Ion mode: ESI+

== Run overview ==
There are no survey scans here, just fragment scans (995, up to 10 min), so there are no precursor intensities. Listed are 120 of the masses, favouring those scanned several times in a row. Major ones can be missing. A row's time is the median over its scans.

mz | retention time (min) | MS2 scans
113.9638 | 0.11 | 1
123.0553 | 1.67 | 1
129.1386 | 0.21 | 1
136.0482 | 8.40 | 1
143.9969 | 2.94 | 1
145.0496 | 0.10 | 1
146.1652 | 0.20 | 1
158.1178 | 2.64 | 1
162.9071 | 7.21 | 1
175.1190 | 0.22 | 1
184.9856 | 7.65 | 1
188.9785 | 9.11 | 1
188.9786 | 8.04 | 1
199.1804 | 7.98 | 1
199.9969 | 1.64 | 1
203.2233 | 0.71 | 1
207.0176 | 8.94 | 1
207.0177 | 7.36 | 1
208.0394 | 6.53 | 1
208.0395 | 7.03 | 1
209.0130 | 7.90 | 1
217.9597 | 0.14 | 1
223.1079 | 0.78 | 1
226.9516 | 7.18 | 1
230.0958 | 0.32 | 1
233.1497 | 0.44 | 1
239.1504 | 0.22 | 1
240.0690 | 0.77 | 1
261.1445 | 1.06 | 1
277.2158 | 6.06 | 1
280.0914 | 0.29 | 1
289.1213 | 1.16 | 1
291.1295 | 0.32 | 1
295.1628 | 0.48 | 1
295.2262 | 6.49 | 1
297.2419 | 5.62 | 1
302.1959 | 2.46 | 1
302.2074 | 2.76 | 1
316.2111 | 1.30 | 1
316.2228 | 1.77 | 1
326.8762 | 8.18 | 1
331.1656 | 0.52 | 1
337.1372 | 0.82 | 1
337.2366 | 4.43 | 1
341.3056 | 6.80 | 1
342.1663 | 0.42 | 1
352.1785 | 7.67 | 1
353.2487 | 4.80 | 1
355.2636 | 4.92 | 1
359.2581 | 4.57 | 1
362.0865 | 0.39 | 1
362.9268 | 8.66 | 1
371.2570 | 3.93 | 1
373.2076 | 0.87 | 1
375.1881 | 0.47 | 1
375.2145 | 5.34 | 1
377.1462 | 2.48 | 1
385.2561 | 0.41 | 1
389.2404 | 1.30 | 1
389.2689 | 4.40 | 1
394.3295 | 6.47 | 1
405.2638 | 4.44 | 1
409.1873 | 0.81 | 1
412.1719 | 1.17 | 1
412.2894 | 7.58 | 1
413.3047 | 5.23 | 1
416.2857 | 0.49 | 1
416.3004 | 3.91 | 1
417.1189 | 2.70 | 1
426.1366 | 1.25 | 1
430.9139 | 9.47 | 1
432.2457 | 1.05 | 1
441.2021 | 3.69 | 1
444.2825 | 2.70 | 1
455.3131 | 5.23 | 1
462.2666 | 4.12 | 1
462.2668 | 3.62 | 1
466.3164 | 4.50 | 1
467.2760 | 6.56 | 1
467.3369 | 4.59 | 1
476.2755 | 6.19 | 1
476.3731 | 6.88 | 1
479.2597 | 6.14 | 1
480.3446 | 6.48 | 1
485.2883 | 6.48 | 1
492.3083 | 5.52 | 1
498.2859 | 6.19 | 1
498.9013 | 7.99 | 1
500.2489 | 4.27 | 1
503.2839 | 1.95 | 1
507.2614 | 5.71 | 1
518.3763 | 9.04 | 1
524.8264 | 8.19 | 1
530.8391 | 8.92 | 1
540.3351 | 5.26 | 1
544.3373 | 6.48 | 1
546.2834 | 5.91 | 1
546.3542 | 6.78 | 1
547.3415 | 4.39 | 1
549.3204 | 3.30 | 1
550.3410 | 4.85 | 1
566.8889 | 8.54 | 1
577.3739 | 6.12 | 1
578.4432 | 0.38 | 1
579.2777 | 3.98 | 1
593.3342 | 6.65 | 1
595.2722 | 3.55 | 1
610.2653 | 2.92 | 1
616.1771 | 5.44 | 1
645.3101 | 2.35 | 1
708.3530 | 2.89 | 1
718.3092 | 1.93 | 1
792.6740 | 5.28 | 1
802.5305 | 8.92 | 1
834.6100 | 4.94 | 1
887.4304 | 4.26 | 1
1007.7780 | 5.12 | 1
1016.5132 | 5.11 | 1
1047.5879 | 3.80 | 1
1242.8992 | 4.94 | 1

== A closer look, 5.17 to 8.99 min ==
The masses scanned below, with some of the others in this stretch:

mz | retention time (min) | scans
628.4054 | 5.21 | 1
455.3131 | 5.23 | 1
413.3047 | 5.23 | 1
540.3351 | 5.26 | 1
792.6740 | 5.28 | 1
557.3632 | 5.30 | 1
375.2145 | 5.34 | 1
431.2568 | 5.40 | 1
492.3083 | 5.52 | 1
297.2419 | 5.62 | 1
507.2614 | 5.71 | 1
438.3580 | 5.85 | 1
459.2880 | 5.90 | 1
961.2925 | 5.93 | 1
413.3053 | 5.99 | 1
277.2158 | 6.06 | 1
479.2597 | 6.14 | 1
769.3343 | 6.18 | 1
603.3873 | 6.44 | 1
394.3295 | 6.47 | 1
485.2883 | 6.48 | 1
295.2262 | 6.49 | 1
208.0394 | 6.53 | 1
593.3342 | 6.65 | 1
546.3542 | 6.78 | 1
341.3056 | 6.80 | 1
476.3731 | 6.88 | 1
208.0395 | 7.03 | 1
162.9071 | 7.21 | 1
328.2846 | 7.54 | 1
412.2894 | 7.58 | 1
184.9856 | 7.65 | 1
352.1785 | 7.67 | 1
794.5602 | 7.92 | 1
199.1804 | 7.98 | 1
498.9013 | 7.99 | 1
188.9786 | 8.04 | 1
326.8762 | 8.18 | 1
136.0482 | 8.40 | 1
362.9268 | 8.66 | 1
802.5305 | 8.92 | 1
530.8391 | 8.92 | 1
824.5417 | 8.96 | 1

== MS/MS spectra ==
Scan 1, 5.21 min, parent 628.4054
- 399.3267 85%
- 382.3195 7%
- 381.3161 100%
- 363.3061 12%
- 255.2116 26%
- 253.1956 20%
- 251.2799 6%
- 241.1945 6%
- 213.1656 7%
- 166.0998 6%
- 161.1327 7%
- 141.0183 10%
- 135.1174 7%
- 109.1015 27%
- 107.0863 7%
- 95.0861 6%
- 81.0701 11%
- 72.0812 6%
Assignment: Fragments: 399.3267 C27H43O2+, 109.1015 C8H13+. Likely formula C33H54O10 ([M+NH4]+, ion C33H58NO10+). Class: Steroids and steroid derivatives.

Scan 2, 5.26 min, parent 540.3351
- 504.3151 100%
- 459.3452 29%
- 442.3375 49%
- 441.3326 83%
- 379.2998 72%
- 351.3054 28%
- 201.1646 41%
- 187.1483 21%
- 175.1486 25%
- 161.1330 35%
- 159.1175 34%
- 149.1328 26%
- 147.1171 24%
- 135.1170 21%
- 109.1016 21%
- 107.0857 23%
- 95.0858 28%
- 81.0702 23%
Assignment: Mass differences fit 2 H2O to 504.3151. Best ion formula, uncertain: C29H50NO6S+. Another ion of the same compound would help confirm this.

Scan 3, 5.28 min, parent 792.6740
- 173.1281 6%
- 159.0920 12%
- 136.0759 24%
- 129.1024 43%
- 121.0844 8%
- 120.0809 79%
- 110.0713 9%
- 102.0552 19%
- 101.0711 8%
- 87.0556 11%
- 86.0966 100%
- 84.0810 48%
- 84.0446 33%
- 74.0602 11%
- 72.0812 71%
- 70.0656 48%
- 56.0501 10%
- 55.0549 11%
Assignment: Small ions: 120.0809 C8H10N+, 86.0966 C5H12N+, 84.0810 C5H10N+, 72.0812 C4H10N+, 70.0656 C4H8N+. Possible markers: 120.0809 (phenylalanine immonium), 86.0966 (leucine or isoleucine immonium), 84.0810 (lysine or pipecolate immonium). No confident formula. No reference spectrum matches.

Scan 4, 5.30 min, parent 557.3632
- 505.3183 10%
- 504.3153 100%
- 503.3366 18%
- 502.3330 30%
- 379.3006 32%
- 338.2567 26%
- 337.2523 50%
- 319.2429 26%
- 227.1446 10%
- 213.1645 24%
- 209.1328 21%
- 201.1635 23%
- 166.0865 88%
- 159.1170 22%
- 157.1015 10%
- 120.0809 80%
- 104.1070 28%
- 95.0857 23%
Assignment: Best ion formula, uncertain: C29H53N2O6S+. This scan alone may not settle the call.

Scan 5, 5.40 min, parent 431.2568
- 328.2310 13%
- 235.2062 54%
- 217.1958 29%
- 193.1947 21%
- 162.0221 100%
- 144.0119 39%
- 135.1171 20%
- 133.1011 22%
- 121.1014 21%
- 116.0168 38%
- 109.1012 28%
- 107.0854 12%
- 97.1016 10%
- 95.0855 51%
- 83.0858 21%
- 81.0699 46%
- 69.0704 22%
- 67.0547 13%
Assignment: Peaks explained: 235.2062 C16H27O+, 162.0221 C5H8NO3S+, 144.0119 C5H6NO2S+, 116.0168 C4H6NOS+, 95.0855 C7H11+, 81.0699 C6H9+. Best ion formula, uncertain: C21H39N2O5S+.
Ranked candidates for C21H38N2O5S [M+H]+: CCCCCCCCCCCCC=CC(SCC(N)C(=O)NCC(=O)O)C(=O)O (23%); not listed (77%)

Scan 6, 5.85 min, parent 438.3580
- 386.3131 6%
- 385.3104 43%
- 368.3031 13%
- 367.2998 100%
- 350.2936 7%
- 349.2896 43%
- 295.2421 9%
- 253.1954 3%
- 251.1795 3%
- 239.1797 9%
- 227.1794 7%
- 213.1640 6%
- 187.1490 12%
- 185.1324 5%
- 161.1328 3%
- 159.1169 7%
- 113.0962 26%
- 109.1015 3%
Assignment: Fragments: 367.2998 C26H39O+, 349.2896 C26H37+. [M+NH4]+ of C26H44O4; a weak lead is CCC(=O)CCC(C)C1CCC2C3C(O)CC4CC(O)CCC4(C)C3CC(O)C12C or something close to it. Class: Steroids and steroid derivatives.
Ranked candidates for C26H44O4 [M+NH4]+: CCC(=O)CCC(C)C1CCC2C3C(O)CC4CC(O)CCC4(C)C3CC(O)C12C (40%); CC(C=O)CC(C)C1CCC2C3C(O)C(C)C4CC(O)CCC4(C)C3CC(O)C12C (7%); CC(=O)CCC(C)C1CCC2C3C(O)CC4(C)CC(O)CCC4(C)C3CC(O)C12C (4%); CCC(=O)CCC(C)C1CCC2C3CC(O)C4CC(O)CCC4(C)C3CC(O)C12C (4%); not listed (45%)

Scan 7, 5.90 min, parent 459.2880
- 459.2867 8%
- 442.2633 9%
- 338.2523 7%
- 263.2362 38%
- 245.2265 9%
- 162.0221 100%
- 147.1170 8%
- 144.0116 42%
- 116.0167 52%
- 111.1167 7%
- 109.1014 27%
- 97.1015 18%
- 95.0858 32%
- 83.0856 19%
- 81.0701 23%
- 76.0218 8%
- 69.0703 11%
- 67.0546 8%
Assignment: Comes out with scan 6, and the two masses fit one molecule, C26H44O4, as [M+NH4]+ there and [M+K]+ here. The ion is then C26H44KO4+.

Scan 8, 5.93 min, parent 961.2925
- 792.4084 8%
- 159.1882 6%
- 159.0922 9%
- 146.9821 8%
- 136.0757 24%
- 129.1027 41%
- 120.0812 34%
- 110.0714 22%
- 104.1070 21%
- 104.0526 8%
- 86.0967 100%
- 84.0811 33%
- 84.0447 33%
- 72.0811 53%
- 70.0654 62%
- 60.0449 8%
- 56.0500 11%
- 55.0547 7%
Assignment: Small ions: 129.1027 C6H13N2O+, 120.0812 C8H10N+, 86.0967 C5H12N+, 72.0811 C4H10N+, 70.0654 C4H8N+. Possible markers: 120.0812 (phenylalanine immonium), 86.0967 (leucine or isoleucine immonium), 70.0654 (proline immonium). No confident formula. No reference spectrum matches.

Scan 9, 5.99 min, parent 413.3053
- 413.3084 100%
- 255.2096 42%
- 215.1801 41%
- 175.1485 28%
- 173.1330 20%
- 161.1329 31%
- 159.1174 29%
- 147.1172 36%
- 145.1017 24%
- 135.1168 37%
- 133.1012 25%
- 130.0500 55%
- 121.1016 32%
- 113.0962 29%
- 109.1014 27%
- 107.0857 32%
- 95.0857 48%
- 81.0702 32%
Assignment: Small ions: 147.1172 C11H15+, 135.1168 C10H15+, 130.0500 C5H8NO3+, 121.1016 C9H13+, 95.0857 C7H11+. No confident formula. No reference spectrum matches.

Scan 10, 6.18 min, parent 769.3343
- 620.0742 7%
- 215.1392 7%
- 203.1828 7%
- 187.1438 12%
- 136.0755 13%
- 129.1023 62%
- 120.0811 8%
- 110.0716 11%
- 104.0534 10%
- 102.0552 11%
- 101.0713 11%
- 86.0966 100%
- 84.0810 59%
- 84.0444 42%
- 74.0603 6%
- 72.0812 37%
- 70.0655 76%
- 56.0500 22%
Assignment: Small ions: 129.1023 C6H13N2O+, 86.0966 C5H12N+, 84.0810 C5H10N+, 84.0444 C4H6NO+, 70.0655 C4H8N+. Possible markers: 86.0966 (leucine or isoleucine immonium), 84.0810 (lysine or pipecolate immonium), 84.0444 (glutamate or glutamine fragment). No confident formula. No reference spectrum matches.

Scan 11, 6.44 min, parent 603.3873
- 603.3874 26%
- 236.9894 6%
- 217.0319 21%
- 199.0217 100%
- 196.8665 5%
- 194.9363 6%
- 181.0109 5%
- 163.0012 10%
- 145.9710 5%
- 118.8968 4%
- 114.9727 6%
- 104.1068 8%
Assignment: Likely formula C33H56O8 ([M+Na]+, ion C33H56NaO8+). Another ion of the same compound would help confirm this.

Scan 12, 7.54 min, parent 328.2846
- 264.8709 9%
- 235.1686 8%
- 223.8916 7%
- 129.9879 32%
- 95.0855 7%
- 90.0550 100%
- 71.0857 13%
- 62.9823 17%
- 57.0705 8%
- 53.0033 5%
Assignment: Small ions: 95.0855 C7H11+, 90.0550 C3H8NO2+, 71.0857 C5H11+, 57.0705 C4H9+. No confident formula. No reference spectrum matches.

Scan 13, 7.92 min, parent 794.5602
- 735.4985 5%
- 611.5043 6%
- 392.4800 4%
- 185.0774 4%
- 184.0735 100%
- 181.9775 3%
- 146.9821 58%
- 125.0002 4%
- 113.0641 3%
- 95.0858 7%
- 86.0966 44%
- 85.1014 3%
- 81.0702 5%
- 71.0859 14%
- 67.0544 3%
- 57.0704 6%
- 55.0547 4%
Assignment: Best ion formula, uncertain: C45H79NO8P+.

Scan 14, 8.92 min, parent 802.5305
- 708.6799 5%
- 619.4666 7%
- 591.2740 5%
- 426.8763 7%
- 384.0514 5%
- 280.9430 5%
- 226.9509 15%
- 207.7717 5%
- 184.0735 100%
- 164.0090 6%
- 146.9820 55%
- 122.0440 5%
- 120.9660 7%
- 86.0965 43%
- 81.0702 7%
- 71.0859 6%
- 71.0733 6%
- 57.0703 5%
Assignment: Small ions: 86.0965 C5H12N+, 81.0702 C6H9+, 71.0859 C5H11+, 57.0703 C4H9+. No confident formula. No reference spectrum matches.

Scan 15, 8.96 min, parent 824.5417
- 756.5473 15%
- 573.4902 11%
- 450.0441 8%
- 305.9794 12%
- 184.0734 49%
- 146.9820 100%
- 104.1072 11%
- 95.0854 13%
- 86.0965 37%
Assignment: Ion formula C45H79NO10P+; adduct and structure open. This scan alone may not settle the call.

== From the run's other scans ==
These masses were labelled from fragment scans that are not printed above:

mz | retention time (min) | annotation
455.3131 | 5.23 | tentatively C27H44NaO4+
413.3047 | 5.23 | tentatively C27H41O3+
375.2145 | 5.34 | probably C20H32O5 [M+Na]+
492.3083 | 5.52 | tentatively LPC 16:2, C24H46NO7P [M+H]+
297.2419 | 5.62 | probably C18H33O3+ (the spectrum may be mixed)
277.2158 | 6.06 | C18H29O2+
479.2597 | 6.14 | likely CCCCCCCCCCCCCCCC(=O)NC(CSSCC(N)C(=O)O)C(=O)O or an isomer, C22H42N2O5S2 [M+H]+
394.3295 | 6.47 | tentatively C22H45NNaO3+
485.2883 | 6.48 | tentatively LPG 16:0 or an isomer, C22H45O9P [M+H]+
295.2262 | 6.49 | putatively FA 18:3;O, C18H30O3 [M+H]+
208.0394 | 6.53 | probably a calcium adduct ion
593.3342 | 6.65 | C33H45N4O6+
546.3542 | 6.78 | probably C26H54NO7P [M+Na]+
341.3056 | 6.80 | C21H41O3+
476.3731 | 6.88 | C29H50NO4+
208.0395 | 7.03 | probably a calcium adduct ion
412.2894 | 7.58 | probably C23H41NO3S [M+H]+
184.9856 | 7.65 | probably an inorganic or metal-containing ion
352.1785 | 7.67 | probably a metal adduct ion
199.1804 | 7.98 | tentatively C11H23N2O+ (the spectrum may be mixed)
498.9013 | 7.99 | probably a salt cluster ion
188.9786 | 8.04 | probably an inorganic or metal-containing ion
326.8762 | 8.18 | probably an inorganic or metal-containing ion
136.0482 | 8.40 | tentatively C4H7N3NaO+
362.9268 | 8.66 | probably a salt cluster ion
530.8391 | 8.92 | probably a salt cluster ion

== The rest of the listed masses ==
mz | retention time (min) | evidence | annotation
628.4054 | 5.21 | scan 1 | probably C33H54O10 [M+NH4]+
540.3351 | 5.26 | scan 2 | tentatively C29H50NO6S+
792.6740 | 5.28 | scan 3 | unassigned
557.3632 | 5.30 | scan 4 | tentatively C29H53N2O6S+
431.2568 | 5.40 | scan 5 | tentatively C21H39N2O5S+
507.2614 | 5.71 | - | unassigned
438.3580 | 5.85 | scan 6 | tentatively CCC(=O)CCC(C)C1CCC2C3C(O)CC4CC(O)CCC4(C)C3CC(O)C12C or an isomer, C26H44O4 [M+NH4]+
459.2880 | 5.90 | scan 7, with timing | probably [M+K]+ of the molecule that gives 438.3580 (C26H44O4)
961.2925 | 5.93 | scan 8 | unassigned
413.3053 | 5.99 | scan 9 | unassigned
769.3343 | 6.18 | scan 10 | unassigned
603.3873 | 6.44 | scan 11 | probably C33H56O8 [M+Na]+
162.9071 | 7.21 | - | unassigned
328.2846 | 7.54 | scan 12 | unassigned
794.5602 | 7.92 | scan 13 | perhaps an isotope peak of C45H79NO8P+
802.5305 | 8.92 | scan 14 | unassigned
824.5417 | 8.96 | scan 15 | probably C45H79NO10P+

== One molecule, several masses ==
- At 5.85 min, 2 masses probably come from one molecule, tentatively CCC(=O)CCC(C)C1CCC2C3C(O)CC4CC(O)CCC4(C)C3CC(O)C12C or an isomer (C26H44O4): 438.3580 [M+NH4]+ and 459.2880 [M+K]+.